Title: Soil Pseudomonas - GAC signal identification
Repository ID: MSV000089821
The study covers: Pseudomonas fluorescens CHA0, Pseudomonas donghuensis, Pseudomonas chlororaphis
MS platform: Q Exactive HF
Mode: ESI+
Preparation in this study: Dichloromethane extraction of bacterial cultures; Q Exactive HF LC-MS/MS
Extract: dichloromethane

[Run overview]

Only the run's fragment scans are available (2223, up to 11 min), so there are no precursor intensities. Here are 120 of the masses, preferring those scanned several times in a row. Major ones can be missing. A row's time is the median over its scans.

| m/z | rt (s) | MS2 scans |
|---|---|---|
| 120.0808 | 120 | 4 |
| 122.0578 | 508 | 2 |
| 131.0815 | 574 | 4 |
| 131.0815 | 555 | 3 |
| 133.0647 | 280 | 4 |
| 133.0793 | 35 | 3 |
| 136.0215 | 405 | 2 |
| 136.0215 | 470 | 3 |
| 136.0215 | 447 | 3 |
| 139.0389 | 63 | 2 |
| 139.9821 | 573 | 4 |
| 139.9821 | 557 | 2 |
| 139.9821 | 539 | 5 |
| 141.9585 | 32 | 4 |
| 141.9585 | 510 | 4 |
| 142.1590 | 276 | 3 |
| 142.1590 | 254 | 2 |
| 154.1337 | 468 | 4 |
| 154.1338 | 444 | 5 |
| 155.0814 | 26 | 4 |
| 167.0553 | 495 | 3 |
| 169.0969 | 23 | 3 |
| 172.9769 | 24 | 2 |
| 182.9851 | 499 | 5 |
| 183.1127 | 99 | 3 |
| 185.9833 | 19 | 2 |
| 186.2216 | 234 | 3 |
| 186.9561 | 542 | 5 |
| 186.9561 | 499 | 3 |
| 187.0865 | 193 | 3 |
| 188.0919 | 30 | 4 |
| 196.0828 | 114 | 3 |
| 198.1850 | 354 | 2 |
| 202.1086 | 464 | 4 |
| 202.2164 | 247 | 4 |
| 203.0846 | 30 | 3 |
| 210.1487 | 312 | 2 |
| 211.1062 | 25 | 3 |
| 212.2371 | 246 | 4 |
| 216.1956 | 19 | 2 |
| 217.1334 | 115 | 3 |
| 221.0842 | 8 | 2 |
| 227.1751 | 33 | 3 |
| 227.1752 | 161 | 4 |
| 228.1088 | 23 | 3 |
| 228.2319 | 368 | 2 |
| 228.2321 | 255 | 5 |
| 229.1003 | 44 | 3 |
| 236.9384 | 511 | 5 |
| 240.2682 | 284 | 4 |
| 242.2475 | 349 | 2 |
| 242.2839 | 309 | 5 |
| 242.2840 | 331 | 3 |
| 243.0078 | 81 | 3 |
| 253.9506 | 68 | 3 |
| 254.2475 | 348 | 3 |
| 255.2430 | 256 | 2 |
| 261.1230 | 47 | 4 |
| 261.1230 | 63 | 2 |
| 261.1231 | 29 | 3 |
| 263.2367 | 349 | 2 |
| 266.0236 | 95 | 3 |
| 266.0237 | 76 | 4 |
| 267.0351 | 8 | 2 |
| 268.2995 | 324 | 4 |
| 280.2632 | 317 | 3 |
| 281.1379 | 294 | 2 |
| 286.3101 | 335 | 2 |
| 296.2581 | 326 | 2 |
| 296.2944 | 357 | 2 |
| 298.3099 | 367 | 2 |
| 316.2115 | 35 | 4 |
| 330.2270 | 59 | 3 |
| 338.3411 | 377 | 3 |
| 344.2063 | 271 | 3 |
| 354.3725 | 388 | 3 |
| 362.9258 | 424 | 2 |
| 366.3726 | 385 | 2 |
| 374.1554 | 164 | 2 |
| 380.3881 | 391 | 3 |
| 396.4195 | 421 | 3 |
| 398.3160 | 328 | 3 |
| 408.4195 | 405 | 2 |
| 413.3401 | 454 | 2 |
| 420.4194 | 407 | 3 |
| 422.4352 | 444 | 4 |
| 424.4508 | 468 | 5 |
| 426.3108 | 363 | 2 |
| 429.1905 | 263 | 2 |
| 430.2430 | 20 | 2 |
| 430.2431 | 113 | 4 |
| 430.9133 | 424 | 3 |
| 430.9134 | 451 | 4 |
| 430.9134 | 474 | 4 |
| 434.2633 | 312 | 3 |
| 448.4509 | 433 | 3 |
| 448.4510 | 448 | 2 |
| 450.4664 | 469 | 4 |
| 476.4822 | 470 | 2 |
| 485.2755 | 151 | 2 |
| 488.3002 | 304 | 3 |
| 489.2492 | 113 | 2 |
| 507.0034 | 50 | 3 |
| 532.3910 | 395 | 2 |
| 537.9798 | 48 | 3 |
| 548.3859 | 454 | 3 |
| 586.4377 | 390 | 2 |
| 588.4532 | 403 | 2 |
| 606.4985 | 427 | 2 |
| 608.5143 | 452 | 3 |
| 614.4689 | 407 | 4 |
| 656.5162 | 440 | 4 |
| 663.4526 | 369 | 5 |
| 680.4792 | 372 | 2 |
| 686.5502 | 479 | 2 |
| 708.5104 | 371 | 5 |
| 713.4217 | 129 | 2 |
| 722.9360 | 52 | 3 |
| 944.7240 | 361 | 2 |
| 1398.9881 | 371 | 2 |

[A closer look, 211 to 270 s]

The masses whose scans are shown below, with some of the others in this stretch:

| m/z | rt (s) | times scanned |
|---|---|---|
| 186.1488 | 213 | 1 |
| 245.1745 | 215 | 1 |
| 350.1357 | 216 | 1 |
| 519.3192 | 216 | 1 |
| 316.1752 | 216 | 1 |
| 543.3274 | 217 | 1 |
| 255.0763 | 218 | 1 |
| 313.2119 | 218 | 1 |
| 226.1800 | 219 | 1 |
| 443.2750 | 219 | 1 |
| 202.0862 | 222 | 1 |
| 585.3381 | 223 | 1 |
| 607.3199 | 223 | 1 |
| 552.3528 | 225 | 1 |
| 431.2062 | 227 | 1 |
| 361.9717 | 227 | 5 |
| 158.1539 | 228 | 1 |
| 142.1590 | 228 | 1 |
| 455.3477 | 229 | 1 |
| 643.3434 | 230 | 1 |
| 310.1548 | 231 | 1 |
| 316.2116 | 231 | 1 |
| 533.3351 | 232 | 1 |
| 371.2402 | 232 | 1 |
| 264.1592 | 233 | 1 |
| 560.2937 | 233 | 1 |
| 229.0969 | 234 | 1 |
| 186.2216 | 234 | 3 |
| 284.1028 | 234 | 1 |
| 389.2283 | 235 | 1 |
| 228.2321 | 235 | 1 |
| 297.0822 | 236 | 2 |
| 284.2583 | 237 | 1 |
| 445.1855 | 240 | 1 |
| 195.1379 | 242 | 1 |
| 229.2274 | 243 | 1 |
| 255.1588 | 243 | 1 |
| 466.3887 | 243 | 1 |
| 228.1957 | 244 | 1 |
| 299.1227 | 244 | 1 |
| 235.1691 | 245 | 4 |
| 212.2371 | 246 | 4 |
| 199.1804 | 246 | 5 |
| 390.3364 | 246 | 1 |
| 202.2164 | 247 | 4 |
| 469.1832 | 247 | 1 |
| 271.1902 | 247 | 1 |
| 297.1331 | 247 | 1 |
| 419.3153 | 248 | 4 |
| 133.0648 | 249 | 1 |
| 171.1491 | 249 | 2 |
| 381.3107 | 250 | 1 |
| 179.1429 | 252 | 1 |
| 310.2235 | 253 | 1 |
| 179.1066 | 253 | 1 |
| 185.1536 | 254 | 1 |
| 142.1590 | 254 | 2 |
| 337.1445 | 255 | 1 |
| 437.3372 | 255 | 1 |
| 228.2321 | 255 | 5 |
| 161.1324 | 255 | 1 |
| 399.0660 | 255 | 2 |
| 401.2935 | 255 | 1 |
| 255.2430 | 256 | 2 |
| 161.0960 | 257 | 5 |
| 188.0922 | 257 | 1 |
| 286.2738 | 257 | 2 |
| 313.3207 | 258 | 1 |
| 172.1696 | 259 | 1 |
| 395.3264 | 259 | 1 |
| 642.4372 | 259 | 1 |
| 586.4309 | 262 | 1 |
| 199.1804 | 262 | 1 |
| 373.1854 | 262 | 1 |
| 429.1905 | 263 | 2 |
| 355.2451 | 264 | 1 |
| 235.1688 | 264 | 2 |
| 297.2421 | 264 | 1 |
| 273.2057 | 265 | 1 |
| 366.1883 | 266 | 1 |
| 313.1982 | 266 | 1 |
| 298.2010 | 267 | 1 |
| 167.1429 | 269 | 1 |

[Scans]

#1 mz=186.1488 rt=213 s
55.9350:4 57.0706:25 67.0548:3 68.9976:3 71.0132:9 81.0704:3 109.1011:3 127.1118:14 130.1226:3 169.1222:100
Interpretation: Ion formula C10H20NO2+; adduct and structure open. Confidence 1.00.
Peak formulas, by exact mass: 57.0706 C4H9+ loss of C6H11NO2 | 71.0132 C3H3O2+ loss of C7H17N | 127.1118 C8H15O+ loss of C2H5NO | 169.1222 C10H17O2+ loss of NH3

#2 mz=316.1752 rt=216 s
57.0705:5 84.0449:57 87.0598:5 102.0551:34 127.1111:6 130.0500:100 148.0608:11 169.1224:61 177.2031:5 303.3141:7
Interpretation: C15H26NO6+; most likely C15H25NO6 as [M+H]+. No structure assigned. Confidence 0.99. Class: Carboxylic acids and derivatives.
Candidates for C15H25NO6 [M+H]+, with the chance of each: CCCCCCCC(=O)CC(=O)NC(CCC(=O)O)C(=O)O (in silico), p=15% | CCCCCCCC(=O)CC(=O)C(=O)NC(CCO)C(=O)O (in silico), p=4% | something else, p=81%
Peak formulas, by exact mass: 57.0705 C4H9+ | 84.0449 C4H6NO+ | 102.0551 C4H8NO2+ | 127.1111 C8H15O+ loss of C7H11NO5 | 130.0500 C5H8NO3+ loss of C10H18O3 | 148.0608 C5H10NO4+ loss of C10H16O2 | 169.1224 C10H17O2+ loss of C5H9NO4

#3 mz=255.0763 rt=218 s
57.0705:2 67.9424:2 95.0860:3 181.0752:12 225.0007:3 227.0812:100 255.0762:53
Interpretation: C14H11N2O3+; most likely C14H10N2O3 as [M+H]+. No structure assigned. Confidence 0.99.
Candidates for C14H10N2O3 [M+H]+, with the chance of each: 9H-Pyrido(3,4-b)indole-3-carboxylic acid, 1-acetyl-, CC(=O)c1nc(C(=O)O)cc2c1[nH]c1ccccc12, p=15% | O=C(O)c1cc2c([nH]c3ccccc32)c(C=CO)n1 (in silico), p=5% | 5-methyl-4-oxo-1H-1,10-phenanthroline-2-carboxylic acid, Cc1cc2cccnc2c2[nH]c(C(=O)O)cc(=O)c12, p=3% | something else, p=77%
Peak formulas, by exact mass: 181.0752 C12H9N2+ loss of C2H2O3 | 227.0812 C13H11N2O2+ loss of CO | 255.0762 C14H11N2O3+ precursor

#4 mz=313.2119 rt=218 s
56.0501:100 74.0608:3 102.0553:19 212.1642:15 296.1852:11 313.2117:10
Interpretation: Ion formula C16H29N2O4+; adduct and structure open. Confidence 0.99.
Peak formulas, by exact mass: 56.0501 C3H6N+ | 102.0553 C4H8NO2+ | 212.1642 C12H22NO2+ loss of C4H7NO2 | 296.1852 C16H26NO4+ loss of NH3 | 313.2117 C16H29N2O4+ precursor

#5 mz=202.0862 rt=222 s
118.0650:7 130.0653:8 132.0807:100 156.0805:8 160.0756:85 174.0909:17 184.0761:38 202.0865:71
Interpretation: Level 4: C12H12NO2+.
Peak formulas, by exact mass: 118.0650 C8H8N+ loss of C4H4O2 | 130.0653 C9H8N+ loss of C3H4O2 | 132.0807 C9H10N+ loss of C3H2O2 | 156.0805 C11H10N+ loss of CH2O2 | 160.0756 C10H10NO+ loss of C2H2O | 174.0909 C11H12NO+ loss of CO | 184.0761 C12H10NO+ loss of H2O | 202.0865 C12H12NO2+ precursor

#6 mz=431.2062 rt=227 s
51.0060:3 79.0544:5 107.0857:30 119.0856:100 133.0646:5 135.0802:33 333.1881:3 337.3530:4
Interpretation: Ion formula C24H31O7+; adduct and structure open. Confidence 0.98.
Peak formulas, by exact mass: 79.0544 C6H7+ | 107.0857 C8H11+ | 119.0856 C9H11+ | 133.0646 C9H9O+ | 135.0802 C9H11O+

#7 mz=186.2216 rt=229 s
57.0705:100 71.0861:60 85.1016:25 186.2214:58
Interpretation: Ion formula C12H28N+; adduct and structure open. Confidence 1.00. Class: Organonitrogen compounds.
Peak formulas, by exact mass: 57.0705 C4H9+ loss of C8H19N | 71.0861 C5H11+ loss of C7H17N | 85.1016 C6H13+ loss of C6H15N | 186.2214 C12H28N+ precursor

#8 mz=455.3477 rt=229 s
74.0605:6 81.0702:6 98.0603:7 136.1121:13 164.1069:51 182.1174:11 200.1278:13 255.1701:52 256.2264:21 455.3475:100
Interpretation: Ion formula C25H47N2O5+; adduct and structure open. Confidence 0.98.
Peak formulas, by exact mass: 74.0605 C3H8NO+ | 81.0702 C6H9+ | 98.0603 C5H8NO+ | 136.1121 C9H14N+ | 164.1069 C10H14NO+ | 182.1174 C10H16NO2+ | 200.1278 C10H18NO3+ | 255.1701 C13H23N2O3+ | 256.2264 C15H30NO2+ loss of C10H17NO3 | 455.3475 C25H47N2O5+ precursor

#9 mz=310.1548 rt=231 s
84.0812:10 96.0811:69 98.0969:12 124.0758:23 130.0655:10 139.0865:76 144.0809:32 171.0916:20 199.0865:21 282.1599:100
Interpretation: C18H20N3O2+; most likely C18H19N3O2 as [M+H]+. No structure assigned. Confidence 0.83.
Peak formulas, by exact mass: 84.0812 C5H10N+ | 96.0811 C6H10N+ | 98.0969 C6H12N+ | 124.0758 C7H10NO+ loss of C11H10N2O | 130.0655 C9H8N+ loss of C9H12N2O2 | 139.0865 C7H11N2O+ loss of C11H9NO | 144.0809 C10H10N+ loss of C8H10N2O2 | 171.0916 C11H11N2+ loss of C7H9NO2 | 199.0865 C12H11N2O+ loss of C6H9NO | 282.1599 C17H20N3O+ loss of CO

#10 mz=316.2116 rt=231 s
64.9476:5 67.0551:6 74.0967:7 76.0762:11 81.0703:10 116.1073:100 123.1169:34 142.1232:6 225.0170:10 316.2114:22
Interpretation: C16H30NO5+; most likely C16H29NO5 as [M+H]+. No structure assigned. Confidence 0.98.
Candidates for C16H29NO5 [M+H]+, with the chance of each: CCCON1C(C)(C)CC(OC(=O)CCC(=O)O)CC1(C)C, p=7% | COCCN1C(C)(C)CC(OC(=O)CCC(=O)O)CC1(C)C (in silico), p=6% | something else, p=87%
Peak formulas, by exact mass: 67.0551 C5H7+ | 74.0967 C4H12N+ | 76.0762 C3H10NO+ | 81.0703 C6H9+ | 116.1073 C6H14NO+ | 123.1169 C9H15+ loss of C7H15NO5 | 142.1232 C8H16NO+ loss of C8H14O4 | 316.2114 C16H30NO5+ precursor

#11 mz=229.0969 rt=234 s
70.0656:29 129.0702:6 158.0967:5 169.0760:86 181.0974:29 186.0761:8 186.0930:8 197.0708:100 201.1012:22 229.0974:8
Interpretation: Ion formula C13H13N2O2+; adduct and structure open. Confidence 0.93.
Peak formulas, by exact mass: 70.0656 C4H8N+ loss of C9H5NO2 | 129.0702 C10H9+ loss of C3H4N2O2 | 158.0967 C11H12N+ loss of C2HNO2 | 169.0760 C11H9N2+ loss of C2H4O2 | 197.0708 C12H9N2O+ loss of CH4O | 229.0974 C13H13N2O2+ precursor

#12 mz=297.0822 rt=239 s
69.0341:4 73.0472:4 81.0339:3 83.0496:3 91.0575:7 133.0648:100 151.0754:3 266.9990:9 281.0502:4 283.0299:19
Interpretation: Likely metal adduct ion. Confidence 0.52.

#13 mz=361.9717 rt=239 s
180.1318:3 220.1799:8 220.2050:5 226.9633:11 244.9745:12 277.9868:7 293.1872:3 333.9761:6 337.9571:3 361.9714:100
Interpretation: Likely inorganic or metal-containing ion. Confidence 0.80.

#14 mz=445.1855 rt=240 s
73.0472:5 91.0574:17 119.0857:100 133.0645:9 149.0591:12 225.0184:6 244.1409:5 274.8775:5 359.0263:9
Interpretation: Tentative composition C24H29O8+. Confidence 0.50.
Peak formulas, by exact mass: 119.0857 C9H11+ | 133.0645 C9H9O+ | 149.0591 C9H9O2+

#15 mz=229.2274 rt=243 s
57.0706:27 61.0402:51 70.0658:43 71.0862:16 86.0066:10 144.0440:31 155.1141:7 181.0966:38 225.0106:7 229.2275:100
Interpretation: Tentative composition C13H29N2O+. The call may need more than this one scan. Confidence 0.80.
Candidates for C13H28N2O [M+H]+, with the chance of each: dodecylurea, CCCCCCCCCCCCNC(N)=O, p=51% | something else, p=49%
Peak formulas, by exact mass: 57.0706 C4H9+ loss of C9H20N2O | 70.0658 C4H8N+ loss of C9H21NO | 71.0862 C5H11+ loss of C8H18N2O | 229.2275 C13H29N2O+ precursor

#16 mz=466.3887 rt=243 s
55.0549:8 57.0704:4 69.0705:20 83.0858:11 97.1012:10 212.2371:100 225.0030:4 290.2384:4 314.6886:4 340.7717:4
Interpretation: Tentative composition C28H52NO4+. Confidence 0.58.
Peak formulas, by exact mass: 55.0549 C4H7+ | 57.0704 C4H9+ | 69.0705 C5H9+ | 83.0858 C6H11+ | 97.1012 C7H13+ | 212.2371 C14H30N+

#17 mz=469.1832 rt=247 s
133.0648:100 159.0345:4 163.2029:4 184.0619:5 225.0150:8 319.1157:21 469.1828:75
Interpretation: Tentative composition C24H30NaO8+. Confidence 0.83.
Peak formulas, by exact mass: 133.0648 C9H9O+ | 319.1157 C15H20NaO6+ loss of C9H10O2 | 469.1828 C24H30NaO8+ precursor

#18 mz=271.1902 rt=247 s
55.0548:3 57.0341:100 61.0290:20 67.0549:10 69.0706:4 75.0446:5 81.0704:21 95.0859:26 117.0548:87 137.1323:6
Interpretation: C15H27O4+; most likely C15H26O4 as [M+H]+. No structure assigned. Confidence 0.87.
Peak formulas, by exact mass: 57.0341 C3H5O+ | 61.0290 C2H5O2+ | 67.0549 C5H7+ | 69.0706 C5H9+ | 75.0446 C3H7O2+ loss of C12H20O2 | 81.0704 C6H9+ loss of C9H18O4 | 95.0859 C7H11+ loss of C8H16O4 | 117.0548 C5H9O3+ loss of C10H18O | 137.1323 C10H17+ loss of C5H10O4

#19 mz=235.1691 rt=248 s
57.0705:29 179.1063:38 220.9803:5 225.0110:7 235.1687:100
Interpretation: C15H23O2+; most likely C15H22O2 as [M+H]+. No structure assigned. Confidence 0.87.
Candidates for C15H22O2 [M+H]+, with the chance of each: 3,5-Ditert-butyl-4-hydroxybenzaldehyde, CC(C)(C)c1cc(C=O)cc(C(C)(C)C)c1O, p=36% | 3,5-Di-tert-butylsalicylaldehyde, CC(C)(C)c1cc(C=O)c(O)c(C(C)(C)C)c1, p=5% | 1-(4-butoxyphenyl)pentan-1-one, CCCCOc1ccc(C(=O)CCCC)cc1, p=4% | something else, p=55%
Peak formulas, by exact mass: 57.0705 C4H9+ loss of C11H14O2 | 179.1063 C11H15O2+ loss of C4H8 | 235.1687 C15H23O2+ precursor

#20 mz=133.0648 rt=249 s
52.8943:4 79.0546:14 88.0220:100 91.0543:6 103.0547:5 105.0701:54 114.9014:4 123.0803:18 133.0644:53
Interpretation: Ion formula C9H9O+; adduct and structure open.

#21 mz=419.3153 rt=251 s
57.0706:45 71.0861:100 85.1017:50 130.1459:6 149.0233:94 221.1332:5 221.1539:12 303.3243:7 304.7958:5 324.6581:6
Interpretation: C26H43O4+; most likely C26H42O4 as [M+H]+. No structure assigned. Confidence 0.97. Class: Benzene and substituted derivatives.
Peak formulas, by exact mass: 57.0706 C4H9+ | 71.0861 C5H11+ | 85.1017 C6H13+ | 149.0233 C8H5O3+ | 221.1332 C17H17+ | 221.1539 C14H21O2+ loss of C12H22O2

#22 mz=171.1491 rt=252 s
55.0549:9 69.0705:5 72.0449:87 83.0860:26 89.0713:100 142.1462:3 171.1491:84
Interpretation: C9H19N2O+; most likely C9H18N2O as [M+H]+. No structure assigned. Confidence 0.90.
Candidates for C9H18N2O [M+H]+, with the chance of each: 3-Cyclohexyl-1,1-dimethylurea, CN(C)C(=O)NC1CCCCC1, p=28% | something else, p=72%
Peak formulas, by exact mass: 55.0549 C4H7+ loss of C5H12N2O | 69.0705 C5H9+ loss of C4H10N2O | 72.0449 C3H6NO+ loss of C6H13N | 83.0860 C6H11+ loss of C3H8N2O | 89.0713 C3H9N2O+ loss of C6H10 | 171.1491 C9H19N2O+ precursor

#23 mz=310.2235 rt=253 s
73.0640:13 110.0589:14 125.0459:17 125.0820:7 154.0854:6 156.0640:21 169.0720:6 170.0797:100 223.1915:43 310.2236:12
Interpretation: Candidate ion formulas, none certain: C15H28N5O2+, score 0.52. The first would be C15H27N5O2 as [M+H]+. Assuming C15H28N5O2+: peaks explained: 223.1915 C12H23N4+, 169.0720 C6H9N4O2+, 125.0820 C5H9N4+, 125.0459 C4H5N4O+, 73.0640 C4H9O+.

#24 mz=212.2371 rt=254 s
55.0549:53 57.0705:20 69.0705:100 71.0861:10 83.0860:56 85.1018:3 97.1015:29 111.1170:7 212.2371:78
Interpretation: Ion formula C14H30N+; adduct and structure open. Confidence 1.00.
Peak formulas, by exact mass: 55.0549 C4H7+ loss of C10H23N | 57.0705 C4H9+ loss of C10H21N | 69.0705 C5H9+ loss of C9H21N | 71.0861 C5H11+ loss of C9H19N | 83.0860 C6H11+ loss of C8H19N | 97.1015 C7H13+ loss of C7H17N | 111.1170 C8H15+ loss of C6H15N | 212.2371 C14H30N+ precursor

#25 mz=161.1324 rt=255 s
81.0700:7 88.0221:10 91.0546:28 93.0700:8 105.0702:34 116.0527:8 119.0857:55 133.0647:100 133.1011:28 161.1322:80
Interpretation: Ion formula C12H17+; adduct and structure open. Confidence 1.00.
Candidates for C12H18O [M+H-H2O]+, with the chance of each: 1-ethenyl-2-methyl-5-prop-1-en-2-ylcyclohex-2-en-1-ol, C=CC1(O)CC(C(=C)C)CC=C1C, p=13% | CC1(C)C2CC=C(C3(O)CC3)C1C2, p=7% | 3-(6,6-dimethyl-2-bicyclo[3.1.1]hept-2-enyl)prop-2-en-1-ol, CC1(C)C2CC=C(C=CCO)C1C2, p=4% | 4,7-dimethyl-2,3,4,4a,5,6-hexahydronaphthalen-2-ol, CC1=CC2=CC(O)CC(C)C2CC1, p=3% | something else, p=73%
Peak formulas, by exact mass: 81.0700 C6H9+ loss of C6H8 | 91.0546 C7H7+ loss of C5H10 | 93.0700 C7H9+ loss of C5H8 | 105.0702 C8H9+ loss of C4H8 | 119.0857 C9H11+ loss of C3H6 | 133.1011 C10H13+ loss of C2H4 | 161.1322 C12H17+ precursor

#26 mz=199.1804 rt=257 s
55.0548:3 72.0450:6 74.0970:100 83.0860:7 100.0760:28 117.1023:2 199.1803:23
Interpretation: C11H23N2O+; most likely C11H22N2O as [M+H]+. No structure assigned. Confidence 0.96. Class: Organic carbonic acids and derivatives.
Candidates for C11H22N2O [M+H]+, with the chance of each: 3-cyclohexyl-1,1-diethylurea, CCN(CC)C(=O)NC1CCCCC1, p=20% | something else, p=80%
Peak formulas, by exact mass: 72.0450 C3H6NO+ loss of C8H17N | 74.0970 C4H12N+ loss of C7H11NO | 83.0860 C6H11+ loss of C5H12N2O | 100.0760 C5H10NO+ loss of C6H13N | 199.1803 C11H23N2O+ precursor

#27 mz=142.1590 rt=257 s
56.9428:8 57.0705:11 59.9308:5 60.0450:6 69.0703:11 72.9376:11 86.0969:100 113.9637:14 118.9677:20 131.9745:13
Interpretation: Ion formula C9H20N+; adduct and structure open. Confidence 1.00.
Peak formulas, by exact mass: 57.0705 C4H9+ loss of C5H11N | 69.0703 C5H9+ loss of C4H11N | 86.0969 C5H12N+ loss of C4H8

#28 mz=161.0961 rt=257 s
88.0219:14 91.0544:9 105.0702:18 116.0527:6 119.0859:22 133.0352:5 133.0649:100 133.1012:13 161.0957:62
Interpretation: Ion formula C11H13O+; adduct and structure open. Confidence 1.00.
Peak formulas, by exact mass: 91.0544 C7H7+ loss of C4H6O | 105.0702 C8H9+ loss of C3H4O | 119.0859 C9H11+ loss of C2H2O | 133.0649 C9H9O+ loss of C2H4 | 133.1012 C10H13+ loss of CO | 161.0957 C11H13O+ precursor

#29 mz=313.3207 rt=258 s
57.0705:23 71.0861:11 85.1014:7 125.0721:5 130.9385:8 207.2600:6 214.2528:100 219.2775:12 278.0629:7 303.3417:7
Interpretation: Tentative composition C19H41N2O+. Another ion of the same compound would help confirm this. Confidence 0.73.
Peak formulas, by exact mass: 57.0705 C4H9+ | 71.0861 C5H11+ | 85.1014 C6H13+ | 214.2528 C14H32N+ loss of C5H9NO

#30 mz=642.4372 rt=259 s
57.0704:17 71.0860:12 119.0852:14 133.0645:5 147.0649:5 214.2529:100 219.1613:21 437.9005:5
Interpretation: Candidate ion formulas, none certain: C38H60NO7+, score 0.17. Small ions: 133.0645 C9H9O+, 119.0852 C9H11+, 71.0860 C5H11+, 57.0704 C4H9+.

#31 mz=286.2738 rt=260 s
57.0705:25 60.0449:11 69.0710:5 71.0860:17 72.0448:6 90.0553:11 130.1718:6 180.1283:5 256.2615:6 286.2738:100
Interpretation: Ion formula C17H36NO2+; adduct and structure open. Confidence 1.00.
Peak formulas, by exact mass: 57.0705 C4H9+ | 60.0449 C2H6NO+ | 71.0860 C5H11+ | 72.0448 C3H6NO+ | 90.0553 C3H8NO2+ loss of C14H28 | 286.2738 C17H36NO2+ precursor

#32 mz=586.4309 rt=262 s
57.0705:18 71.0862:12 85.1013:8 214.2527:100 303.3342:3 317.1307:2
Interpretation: Tentative composition C32H60NO8+. Confidence 0.51.
Peak formulas, by exact mass: 57.0705 C4H9+ | 71.0862 C5H11+ | 85.1013 C6H13+ | 214.2527 C14H32N+

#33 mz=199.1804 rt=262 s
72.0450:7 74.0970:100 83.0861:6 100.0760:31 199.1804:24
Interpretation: C11H23N2O+; most likely C11H22N2O as [M+H]+. No structure assigned. Confidence 0.96. Class: Organic carbonic acids and derivatives.
Candidates for C11H22N2O [M+H]+, with the chance of each: 3-cyclohexyl-1,1-diethylurea, CCN(CC)C(=O)NC1CCCCC1, p=20% | something else, p=80%
Peak formulas, by exact mass: 72.0450 C3H6NO+ loss of C8H17N | 74.0970 C4H12N+ loss of C7H11NO | 83.0861 C6H11+ loss of C5H12N2O | 100.0760 C5H10NO+ loss of C6H13N | 199.1804 C11H23N2O+ precursor

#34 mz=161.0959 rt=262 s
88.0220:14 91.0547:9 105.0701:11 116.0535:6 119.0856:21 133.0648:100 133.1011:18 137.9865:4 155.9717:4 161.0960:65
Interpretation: Ion formula C11H13O+; adduct and structure open. Confidence 1.00.
Peak formulas, by exact mass: 91.0547 C7H7+ loss of C4H6O | 105.0701 C8H9+ loss of C3H4O | 119.0856 C9H11+ loss of C2H2O | 133.0648 C9H9O+ loss of C2H4 | 133.1011 C10H13+ loss of CO | 161.0960 C11H13O+ precursor

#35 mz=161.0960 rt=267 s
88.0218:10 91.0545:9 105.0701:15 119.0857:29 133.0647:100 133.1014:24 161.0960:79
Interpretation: Ion formula C11H13O+; adduct and structure open. Confidence 1.00.
Peak formulas, by exact mass: 91.0545 C7H7+ loss of C4H6O | 105.0701 C8H9+ loss of C3H4O | 119.0857 C9H11+ loss of C2H2O | 133.0647 C9H9O+ loss of C2H4 | 133.1014 C10H13+ loss of CO | 161.0960 C11H13O+ precursor

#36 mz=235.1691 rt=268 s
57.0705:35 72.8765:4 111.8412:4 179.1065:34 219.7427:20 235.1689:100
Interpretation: C15H23O2+; most likely C15H22O2 as [M+H]+. No structure assigned. Confidence 0.90.
Candidates for C15H22O2 [M+H]+, with the chance of each: 3,5-Ditert-butyl-4-hydroxybenzaldehyde, CC(C)(C)c1cc(C=O)cc(C(C)(C)C)c1O, p=36% | 3,5-Di-tert-butylsalicylaldehyde, CC(C)(C)c1cc(C=O)c(O)c(C(C)(C)C)c1, p=5% | something else, p=59%
Peak formulas, by exact mass: 57.0705 C4H9+ loss of C11H14O2 | 179.1065 C11H15O2+ loss of C4H8 | 235.1689 C15H23O2+ precursor

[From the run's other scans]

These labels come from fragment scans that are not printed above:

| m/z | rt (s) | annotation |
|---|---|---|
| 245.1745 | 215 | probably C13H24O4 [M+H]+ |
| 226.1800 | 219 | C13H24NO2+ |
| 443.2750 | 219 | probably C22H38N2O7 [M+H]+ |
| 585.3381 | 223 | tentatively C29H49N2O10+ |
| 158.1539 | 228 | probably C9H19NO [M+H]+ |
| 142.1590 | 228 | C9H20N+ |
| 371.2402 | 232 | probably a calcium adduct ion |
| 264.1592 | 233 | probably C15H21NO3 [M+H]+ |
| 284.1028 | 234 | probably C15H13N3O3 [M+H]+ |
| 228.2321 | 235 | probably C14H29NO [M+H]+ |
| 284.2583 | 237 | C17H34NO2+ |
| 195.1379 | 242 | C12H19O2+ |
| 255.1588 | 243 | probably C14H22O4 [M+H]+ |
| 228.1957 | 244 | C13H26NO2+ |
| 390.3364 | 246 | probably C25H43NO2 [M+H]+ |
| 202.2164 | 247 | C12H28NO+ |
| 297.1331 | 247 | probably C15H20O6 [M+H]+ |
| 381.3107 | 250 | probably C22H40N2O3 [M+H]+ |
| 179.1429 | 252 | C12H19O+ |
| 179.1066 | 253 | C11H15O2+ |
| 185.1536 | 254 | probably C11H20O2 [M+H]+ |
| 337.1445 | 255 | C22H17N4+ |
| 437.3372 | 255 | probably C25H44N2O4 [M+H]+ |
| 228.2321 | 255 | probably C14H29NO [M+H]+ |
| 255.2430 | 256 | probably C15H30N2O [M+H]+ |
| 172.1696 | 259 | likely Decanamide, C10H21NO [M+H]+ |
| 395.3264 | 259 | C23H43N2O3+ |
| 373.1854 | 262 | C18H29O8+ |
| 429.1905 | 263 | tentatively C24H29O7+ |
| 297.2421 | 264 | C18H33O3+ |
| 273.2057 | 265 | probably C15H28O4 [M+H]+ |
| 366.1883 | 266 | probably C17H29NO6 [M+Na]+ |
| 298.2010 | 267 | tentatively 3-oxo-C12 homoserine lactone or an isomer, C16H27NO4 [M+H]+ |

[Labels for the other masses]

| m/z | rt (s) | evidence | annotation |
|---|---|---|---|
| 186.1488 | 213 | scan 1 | C10H20NO2+ |
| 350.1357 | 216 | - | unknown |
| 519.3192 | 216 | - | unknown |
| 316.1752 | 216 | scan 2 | probably C15H25NO6 [M+H]+ |
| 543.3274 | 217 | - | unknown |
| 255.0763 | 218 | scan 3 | probably C14H10N2O3 [M+H]+ |
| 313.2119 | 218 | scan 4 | C16H29N2O4+ |
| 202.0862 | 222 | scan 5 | C12H12NO2+ |
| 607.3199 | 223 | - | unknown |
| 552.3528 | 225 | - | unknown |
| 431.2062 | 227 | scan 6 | C24H31O7+ |
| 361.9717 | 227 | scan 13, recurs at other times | probably an inorganic or metal-containing ion (perhaps background, or a peak's tail) |
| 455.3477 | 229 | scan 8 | C25H47N2O5+ |
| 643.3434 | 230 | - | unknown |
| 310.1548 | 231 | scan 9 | probably C18H19N3O2 [M+H]+ |
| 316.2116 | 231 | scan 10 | probably C16H29NO5 [M+H]+ |
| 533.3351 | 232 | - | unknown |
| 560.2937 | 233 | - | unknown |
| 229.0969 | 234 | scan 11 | C13H13N2O2+ |
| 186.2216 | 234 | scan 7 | C12H28N+ |
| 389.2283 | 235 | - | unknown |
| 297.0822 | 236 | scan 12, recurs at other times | probably a metal adduct ion (perhaps background, or a peak's tail) |
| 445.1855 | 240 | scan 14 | tentatively C24H29O8+ |
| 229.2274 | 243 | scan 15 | tentatively C13H29N2O+ |
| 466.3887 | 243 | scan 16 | tentatively C28H52NO4+ |
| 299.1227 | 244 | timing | probably [M+2Na-H]+ of the molecule that gives 255.1588 (C14H22O4) |
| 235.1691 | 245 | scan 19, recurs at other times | probably C15H22O2 [M+H]+ (perhaps background, or a peak's tail) |
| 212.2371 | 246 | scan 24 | C14H30N+ |
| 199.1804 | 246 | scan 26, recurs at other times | probably C11H22N2O [M+H]+ (perhaps background, or a peak's tail) |
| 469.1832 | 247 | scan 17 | tentatively C24H30NaO8+ |
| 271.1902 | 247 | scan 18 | probably C15H26O4 [M+H]+ |
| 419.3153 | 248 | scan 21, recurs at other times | probably C26H42O4 [M+H]+ (perhaps background, or a peak's tail) |
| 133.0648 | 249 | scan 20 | probably C9H9O+ |
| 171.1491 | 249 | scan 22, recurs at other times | probably C9H18N2O [M+H]+ (perhaps background, or a peak's tail) |
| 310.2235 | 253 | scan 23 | unknown |
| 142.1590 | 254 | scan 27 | C9H20N+ |
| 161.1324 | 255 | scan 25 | C12H17+ |
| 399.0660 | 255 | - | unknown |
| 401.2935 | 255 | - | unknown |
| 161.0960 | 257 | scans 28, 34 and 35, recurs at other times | C11H13O+ (perhaps background, or a peak's tail) |
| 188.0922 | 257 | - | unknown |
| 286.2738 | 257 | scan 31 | C17H36NO2+ |
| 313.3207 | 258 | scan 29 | tentatively C19H41N2O+ |
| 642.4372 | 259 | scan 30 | unknown |
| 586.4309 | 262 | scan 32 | tentatively C32H60NO8+ |
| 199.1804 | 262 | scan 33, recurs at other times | probably C11H22N2O [M+H]+ (perhaps background, or a peak's tail) |
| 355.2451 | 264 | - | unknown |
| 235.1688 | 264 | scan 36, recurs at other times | probably C15H22O2 [M+H]+ (perhaps background, or a peak's tail) |
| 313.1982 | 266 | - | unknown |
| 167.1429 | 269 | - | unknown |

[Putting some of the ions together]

- At 243 s, 2 masses probably come from one molecule, C14H22O4: 255.1588 [M+H]+ and 299.1227 [M+2Na-H]+.